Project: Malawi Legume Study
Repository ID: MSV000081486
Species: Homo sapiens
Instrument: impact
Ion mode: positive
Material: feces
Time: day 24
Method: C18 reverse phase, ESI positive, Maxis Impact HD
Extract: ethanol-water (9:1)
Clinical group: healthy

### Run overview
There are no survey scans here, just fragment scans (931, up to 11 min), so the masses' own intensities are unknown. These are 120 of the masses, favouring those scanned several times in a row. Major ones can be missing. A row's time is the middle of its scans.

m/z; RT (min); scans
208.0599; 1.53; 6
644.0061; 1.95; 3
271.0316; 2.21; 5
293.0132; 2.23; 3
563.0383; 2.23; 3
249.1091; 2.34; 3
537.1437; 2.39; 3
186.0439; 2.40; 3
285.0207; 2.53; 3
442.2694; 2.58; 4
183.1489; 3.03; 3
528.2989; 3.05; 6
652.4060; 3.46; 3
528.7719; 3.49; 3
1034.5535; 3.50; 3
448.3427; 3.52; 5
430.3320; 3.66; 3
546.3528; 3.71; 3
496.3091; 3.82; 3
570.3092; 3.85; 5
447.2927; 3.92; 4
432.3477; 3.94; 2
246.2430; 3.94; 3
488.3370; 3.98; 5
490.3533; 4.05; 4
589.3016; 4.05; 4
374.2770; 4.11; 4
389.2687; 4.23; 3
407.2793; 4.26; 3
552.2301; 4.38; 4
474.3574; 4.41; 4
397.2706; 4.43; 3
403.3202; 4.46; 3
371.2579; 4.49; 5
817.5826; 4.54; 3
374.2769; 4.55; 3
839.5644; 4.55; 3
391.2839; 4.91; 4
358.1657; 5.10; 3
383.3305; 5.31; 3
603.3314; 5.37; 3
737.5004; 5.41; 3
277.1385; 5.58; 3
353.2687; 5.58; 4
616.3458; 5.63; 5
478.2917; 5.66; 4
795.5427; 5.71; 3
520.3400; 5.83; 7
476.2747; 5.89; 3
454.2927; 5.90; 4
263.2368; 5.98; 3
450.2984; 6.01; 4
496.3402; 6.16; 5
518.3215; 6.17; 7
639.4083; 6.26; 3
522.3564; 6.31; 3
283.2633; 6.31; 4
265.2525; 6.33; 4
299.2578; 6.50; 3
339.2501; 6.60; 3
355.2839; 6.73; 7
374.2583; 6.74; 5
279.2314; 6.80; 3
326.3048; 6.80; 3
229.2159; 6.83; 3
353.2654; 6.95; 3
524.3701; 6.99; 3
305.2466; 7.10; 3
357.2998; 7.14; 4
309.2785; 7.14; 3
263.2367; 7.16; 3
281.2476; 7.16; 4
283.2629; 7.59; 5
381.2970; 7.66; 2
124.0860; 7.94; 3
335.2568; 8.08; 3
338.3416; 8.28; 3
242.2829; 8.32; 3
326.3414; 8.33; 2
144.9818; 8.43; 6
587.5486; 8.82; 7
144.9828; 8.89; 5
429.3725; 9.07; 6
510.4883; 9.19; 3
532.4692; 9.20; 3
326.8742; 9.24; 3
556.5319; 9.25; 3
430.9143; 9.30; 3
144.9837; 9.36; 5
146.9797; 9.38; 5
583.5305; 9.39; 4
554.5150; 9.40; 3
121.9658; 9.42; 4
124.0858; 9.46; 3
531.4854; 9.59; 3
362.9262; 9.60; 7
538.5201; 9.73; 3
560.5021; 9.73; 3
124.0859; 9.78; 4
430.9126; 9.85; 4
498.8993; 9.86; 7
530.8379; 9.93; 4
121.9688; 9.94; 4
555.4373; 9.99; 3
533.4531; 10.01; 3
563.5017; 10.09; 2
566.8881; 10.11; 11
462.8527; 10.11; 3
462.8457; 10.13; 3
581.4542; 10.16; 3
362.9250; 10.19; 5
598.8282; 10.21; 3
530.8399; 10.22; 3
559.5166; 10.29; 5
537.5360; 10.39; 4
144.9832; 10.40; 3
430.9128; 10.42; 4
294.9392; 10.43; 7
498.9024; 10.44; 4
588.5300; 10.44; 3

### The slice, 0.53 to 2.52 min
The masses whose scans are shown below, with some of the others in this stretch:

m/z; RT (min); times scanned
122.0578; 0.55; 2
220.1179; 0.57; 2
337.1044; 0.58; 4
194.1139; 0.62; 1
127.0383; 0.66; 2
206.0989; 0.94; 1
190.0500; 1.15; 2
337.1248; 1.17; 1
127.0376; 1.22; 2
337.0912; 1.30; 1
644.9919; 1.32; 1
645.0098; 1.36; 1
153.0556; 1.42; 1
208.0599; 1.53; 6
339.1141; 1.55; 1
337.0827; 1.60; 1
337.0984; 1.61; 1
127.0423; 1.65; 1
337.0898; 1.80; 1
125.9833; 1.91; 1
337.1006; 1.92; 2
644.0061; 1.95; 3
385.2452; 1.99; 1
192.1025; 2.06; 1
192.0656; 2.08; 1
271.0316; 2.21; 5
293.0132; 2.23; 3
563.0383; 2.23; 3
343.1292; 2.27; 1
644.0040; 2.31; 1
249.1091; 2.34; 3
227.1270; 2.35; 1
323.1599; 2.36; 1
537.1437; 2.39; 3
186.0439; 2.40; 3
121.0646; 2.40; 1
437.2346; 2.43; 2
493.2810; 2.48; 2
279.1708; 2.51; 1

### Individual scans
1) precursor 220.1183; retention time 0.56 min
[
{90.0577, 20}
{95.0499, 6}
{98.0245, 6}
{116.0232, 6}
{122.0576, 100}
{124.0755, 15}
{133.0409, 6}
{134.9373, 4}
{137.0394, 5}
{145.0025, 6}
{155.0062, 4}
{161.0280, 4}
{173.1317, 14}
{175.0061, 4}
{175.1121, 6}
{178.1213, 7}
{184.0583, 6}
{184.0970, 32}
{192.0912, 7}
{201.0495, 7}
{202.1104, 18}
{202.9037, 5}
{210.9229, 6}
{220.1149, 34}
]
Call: Precursor loses 2 H2O to 184.0970. Tentatively pantothenic acid, CC(C)(CO)C(O)C(=O)NCCC(=O)O (C9H17NO5, [M+H]+). A better scan would help confirm this.
Ranked candidates for C9H17NO5 [M+H]+: pantothenic acid, CC(C)(CO)C(O)C(=O)NCCC(=O)O (0.51); none of these (0.49)

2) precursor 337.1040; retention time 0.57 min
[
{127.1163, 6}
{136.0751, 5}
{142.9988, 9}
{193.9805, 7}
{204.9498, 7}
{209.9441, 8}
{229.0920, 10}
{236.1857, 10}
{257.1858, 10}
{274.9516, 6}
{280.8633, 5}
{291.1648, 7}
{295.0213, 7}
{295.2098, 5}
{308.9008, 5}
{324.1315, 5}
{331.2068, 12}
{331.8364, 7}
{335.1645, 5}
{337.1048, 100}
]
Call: Best ion formula, uncertain: C18H18NaO5+. This ion alone may not settle the call.

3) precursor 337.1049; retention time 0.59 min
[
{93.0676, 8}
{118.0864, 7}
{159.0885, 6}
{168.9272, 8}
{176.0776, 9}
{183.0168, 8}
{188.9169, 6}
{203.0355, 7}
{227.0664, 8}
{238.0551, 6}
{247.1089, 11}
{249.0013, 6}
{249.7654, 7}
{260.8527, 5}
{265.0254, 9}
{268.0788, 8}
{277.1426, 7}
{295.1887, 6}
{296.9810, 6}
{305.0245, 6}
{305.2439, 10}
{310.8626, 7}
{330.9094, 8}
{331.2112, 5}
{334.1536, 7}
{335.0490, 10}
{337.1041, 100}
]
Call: Best ion formula, uncertain: C18H18NaO5+. This ion alone may not settle the call.

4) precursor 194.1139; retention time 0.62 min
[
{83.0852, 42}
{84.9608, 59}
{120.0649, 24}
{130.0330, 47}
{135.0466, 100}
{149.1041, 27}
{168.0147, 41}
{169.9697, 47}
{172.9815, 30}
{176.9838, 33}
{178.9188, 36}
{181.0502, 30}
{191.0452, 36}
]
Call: By mass alone: 120.0649 C4H10NO3+, 83.0852 C6H11+. Formula: undetermined. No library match.

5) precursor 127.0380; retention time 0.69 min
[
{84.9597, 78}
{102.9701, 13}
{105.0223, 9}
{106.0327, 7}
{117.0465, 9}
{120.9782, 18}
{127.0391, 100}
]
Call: Reads as inorganic or metal-containing ion.

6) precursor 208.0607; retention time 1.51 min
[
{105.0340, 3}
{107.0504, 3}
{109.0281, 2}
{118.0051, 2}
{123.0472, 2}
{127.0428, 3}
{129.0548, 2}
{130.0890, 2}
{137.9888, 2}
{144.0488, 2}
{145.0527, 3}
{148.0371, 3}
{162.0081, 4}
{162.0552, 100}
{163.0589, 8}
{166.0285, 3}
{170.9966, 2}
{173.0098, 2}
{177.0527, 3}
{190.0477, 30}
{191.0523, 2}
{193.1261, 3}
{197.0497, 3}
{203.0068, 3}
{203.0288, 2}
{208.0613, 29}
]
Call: Precursor loses CH2O2 to 162.0552. C10H10NO4+; most likely C10H9NO4 as [M+H]+. No structure assigned. A better scan would help confirm this.

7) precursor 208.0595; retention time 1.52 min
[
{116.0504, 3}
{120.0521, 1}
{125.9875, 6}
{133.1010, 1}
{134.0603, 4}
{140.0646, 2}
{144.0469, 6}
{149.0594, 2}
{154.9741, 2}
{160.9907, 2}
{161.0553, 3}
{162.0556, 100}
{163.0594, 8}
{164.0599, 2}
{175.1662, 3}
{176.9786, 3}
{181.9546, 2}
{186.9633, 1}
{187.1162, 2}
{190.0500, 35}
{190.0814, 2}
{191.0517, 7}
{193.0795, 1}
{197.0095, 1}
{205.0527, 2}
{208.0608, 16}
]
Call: Precursor loses H2O to 190.0500. C10H10NO4+; most likely C10H9NO4 as [M+H]+. No structure assigned. A better scan would help confirm this.

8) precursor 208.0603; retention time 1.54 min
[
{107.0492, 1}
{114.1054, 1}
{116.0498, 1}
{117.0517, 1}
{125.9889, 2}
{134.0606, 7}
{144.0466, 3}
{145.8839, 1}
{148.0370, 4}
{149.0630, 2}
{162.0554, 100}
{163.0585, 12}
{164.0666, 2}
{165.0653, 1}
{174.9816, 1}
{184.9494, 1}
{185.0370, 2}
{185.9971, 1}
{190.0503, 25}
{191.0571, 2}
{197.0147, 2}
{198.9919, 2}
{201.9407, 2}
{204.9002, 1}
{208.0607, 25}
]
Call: Precursor loses H2O to 190.0503, CH2O2 to 162.0554. C10H10NO4+; most likely C10H9NO4 as [M+H]+. No structure assigned. A better scan would help confirm this.
Ranked candidates for C10H9NO4 [M+H]+: 2-(6-hydroxy-2-oxo-1,3-dihydroindol-3-yl)acetic acid, O=C(O)CC1C(=O)Nc2cc(O)ccc21 (0.15); 2-(5-hydroxy-2-oxo-1,3-dihydroindol-3-yl)acetic acid, O=C(O)CC1C(=O)Nc2ccc(O)cc21 (in silico) (0.06); none of these (0.79)

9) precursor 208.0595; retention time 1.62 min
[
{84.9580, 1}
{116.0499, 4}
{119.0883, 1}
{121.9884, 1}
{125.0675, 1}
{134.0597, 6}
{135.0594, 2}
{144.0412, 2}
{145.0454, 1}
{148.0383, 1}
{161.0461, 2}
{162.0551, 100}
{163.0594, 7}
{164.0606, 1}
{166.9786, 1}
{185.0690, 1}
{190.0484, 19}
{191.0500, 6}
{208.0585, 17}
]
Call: Precursor loses H2O to 190.0484, CH2O2 to 162.0551. C10H10NO4+; most likely C10H9NO4 as [M+H]+. No structure assigned. A better scan would help confirm this.

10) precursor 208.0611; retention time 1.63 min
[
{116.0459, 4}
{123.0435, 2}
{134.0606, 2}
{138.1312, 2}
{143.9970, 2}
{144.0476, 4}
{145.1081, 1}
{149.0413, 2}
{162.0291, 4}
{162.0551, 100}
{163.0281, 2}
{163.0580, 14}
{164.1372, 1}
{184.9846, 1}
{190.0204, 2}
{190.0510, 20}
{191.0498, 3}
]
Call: Precursor loses H2O to 190.0510, CH2O2 to 162.0551. C10H10NO4+; most likely C10H9NO4 as [M+H]+. No structure assigned. A better scan would help confirm this.

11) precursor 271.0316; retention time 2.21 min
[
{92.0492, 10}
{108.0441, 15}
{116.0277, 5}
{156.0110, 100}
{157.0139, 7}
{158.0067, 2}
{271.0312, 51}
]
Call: Assigned product ions: 156.0110 C6H6NO2S+, 108.0441 C6H6NO+. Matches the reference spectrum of sulfamethizole. Formula C9H10N4O2S2, ion [M+H]+, structure Cc1nnc(NS(=O)(=O)c2ccc(N)cc2)s1. Belongs to Benzenoids > Benzene and substituted derivatives.

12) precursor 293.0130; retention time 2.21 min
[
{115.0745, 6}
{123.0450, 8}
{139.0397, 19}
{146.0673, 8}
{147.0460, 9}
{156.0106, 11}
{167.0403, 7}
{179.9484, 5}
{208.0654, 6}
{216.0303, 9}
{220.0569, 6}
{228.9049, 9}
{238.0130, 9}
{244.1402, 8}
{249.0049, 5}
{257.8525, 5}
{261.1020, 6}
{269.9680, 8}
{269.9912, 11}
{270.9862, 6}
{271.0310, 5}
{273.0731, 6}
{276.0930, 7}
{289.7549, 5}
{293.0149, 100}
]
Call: Elutes with scan 11, and the two masses fit one molecule, C9H10N4O2S2, as [M+H]+ there and [M+Na]+ here. So this ion is probably C9H10N4NaO2S2+.

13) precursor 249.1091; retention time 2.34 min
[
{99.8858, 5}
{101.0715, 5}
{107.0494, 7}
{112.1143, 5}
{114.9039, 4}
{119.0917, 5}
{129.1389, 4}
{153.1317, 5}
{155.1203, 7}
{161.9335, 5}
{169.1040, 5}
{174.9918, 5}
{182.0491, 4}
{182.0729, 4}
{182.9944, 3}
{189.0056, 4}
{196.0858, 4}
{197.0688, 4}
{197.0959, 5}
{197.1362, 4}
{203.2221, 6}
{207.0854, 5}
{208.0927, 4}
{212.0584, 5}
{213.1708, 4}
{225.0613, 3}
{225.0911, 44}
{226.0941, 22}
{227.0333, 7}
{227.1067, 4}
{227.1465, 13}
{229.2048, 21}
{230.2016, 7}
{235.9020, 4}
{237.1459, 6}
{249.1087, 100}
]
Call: Best ion formula, uncertain: C12H18NaO4+. A better scan would help confirm this.

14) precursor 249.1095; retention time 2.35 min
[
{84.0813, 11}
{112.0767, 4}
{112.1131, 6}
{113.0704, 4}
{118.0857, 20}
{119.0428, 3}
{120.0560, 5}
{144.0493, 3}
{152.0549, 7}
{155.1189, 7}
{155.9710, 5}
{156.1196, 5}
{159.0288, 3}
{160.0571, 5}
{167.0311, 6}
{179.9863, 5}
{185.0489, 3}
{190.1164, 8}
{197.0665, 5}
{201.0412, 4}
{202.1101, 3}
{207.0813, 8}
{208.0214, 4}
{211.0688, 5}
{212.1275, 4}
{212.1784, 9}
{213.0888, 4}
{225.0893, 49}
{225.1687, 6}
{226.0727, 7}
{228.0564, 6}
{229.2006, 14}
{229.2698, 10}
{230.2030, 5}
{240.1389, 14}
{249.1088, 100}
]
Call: By mass alone: 159.0288 C6H7O5+, 118.0857 C5H12NO2+, 113.0704 C5H9N2O+. Formula: undetermined. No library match.

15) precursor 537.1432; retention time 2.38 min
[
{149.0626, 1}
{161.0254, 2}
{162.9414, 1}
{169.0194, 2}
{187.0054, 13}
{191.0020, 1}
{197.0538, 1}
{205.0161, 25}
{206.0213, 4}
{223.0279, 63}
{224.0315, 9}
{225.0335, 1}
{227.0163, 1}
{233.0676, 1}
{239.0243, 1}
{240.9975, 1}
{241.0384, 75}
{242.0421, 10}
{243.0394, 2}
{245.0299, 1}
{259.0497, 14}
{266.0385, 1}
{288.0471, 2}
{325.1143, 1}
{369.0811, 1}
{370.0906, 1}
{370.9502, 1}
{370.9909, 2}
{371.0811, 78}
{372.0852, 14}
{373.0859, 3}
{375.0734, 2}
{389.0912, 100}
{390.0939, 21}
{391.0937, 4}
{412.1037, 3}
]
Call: Ranked ion formulas (unconfirmed): C26H25N4O7S+ 0.10. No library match.

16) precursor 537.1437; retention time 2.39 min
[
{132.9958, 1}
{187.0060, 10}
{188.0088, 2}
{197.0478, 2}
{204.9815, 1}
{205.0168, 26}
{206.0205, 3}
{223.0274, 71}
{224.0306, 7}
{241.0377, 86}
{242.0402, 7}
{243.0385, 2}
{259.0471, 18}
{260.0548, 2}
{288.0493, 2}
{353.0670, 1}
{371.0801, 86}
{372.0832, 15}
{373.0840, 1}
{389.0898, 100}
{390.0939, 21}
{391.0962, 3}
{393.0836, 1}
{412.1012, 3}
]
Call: Ranked ion formulas (unconfirmed): C26H25N4O7S+ 0.10. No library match.

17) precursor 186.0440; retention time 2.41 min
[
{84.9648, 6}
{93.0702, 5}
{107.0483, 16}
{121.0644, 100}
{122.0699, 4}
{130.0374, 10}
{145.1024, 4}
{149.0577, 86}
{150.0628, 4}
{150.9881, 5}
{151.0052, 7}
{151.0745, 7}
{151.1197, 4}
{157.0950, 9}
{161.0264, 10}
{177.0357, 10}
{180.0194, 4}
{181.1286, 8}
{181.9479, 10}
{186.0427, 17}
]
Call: By mass alone: 121.0644 C8H9O+. Formula: undetermined. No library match.

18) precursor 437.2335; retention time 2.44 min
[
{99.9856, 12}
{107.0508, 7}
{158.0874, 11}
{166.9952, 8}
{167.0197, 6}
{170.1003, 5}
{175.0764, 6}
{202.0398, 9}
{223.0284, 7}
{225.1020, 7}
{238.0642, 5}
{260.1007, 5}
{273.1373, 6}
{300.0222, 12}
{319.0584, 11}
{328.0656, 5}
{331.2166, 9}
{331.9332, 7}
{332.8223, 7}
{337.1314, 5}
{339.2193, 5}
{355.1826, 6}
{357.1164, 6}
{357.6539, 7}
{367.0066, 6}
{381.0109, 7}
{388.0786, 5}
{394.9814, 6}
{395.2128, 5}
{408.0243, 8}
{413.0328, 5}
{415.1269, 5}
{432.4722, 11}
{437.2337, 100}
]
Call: Best ion formula, uncertain: C18H38NaO10+. This ion alone may not settle the call.

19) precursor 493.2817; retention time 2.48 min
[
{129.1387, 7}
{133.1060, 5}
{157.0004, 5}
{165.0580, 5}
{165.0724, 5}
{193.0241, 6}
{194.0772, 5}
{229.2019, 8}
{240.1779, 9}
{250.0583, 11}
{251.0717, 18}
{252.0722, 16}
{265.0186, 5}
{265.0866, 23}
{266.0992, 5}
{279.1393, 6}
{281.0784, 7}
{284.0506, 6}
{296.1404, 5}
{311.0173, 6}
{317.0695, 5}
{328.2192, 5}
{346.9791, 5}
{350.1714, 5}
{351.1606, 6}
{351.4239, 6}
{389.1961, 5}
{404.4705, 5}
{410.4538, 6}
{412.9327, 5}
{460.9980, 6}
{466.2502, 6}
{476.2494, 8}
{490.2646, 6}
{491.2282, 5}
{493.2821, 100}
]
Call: Best ion formula, uncertain: C28H37N4O4+. A better scan would help confirm this.

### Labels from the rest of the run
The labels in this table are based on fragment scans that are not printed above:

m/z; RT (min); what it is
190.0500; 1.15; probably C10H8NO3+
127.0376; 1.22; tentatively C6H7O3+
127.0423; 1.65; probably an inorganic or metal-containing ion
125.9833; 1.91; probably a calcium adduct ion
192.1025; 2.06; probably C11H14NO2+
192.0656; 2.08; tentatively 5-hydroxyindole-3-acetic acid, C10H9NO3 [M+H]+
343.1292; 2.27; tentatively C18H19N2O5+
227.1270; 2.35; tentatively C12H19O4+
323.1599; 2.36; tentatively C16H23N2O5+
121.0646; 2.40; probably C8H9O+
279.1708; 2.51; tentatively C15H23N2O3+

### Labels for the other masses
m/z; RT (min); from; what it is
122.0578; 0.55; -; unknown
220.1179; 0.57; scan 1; tentatively pantothenic acid, C9H17NO5 [M+H]+
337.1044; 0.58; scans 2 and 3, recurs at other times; tentatively C18H18NaO5+ (perhaps background, or a peak's tail)
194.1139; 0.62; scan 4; unknown
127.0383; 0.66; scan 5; probably an inorganic or metal-containing ion
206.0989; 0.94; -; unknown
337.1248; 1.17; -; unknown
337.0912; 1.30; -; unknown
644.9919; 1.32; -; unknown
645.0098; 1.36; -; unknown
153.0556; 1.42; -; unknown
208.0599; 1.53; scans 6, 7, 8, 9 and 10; probably C10H9NO4 [M+H]+
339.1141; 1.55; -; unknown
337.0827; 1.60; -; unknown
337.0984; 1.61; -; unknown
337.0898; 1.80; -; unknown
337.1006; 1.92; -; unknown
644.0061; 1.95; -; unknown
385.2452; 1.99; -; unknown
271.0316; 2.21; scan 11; putatively sulfamethizole, C9H10N4O2S2 [M+H]+, often an added standard
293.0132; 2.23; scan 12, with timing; probably [M+Na]+ of the molecule that gives 271.0316 (putatively sulfamethizole), often an added standard
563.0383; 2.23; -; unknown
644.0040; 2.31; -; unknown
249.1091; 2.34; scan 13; tentatively C12H18NaO4+
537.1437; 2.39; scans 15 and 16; unknown
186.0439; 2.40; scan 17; unknown
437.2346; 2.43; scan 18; tentatively C18H38NaO10+
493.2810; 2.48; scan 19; tentatively C28H37N4O4+

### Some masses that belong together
- At 2.21 min, 2 masses probably come from one molecule, putatively sulfamethizole (C9H10N4O2S2), often an added standard: 271.0316 [M+H]+ and 293.0132 [M+Na]+.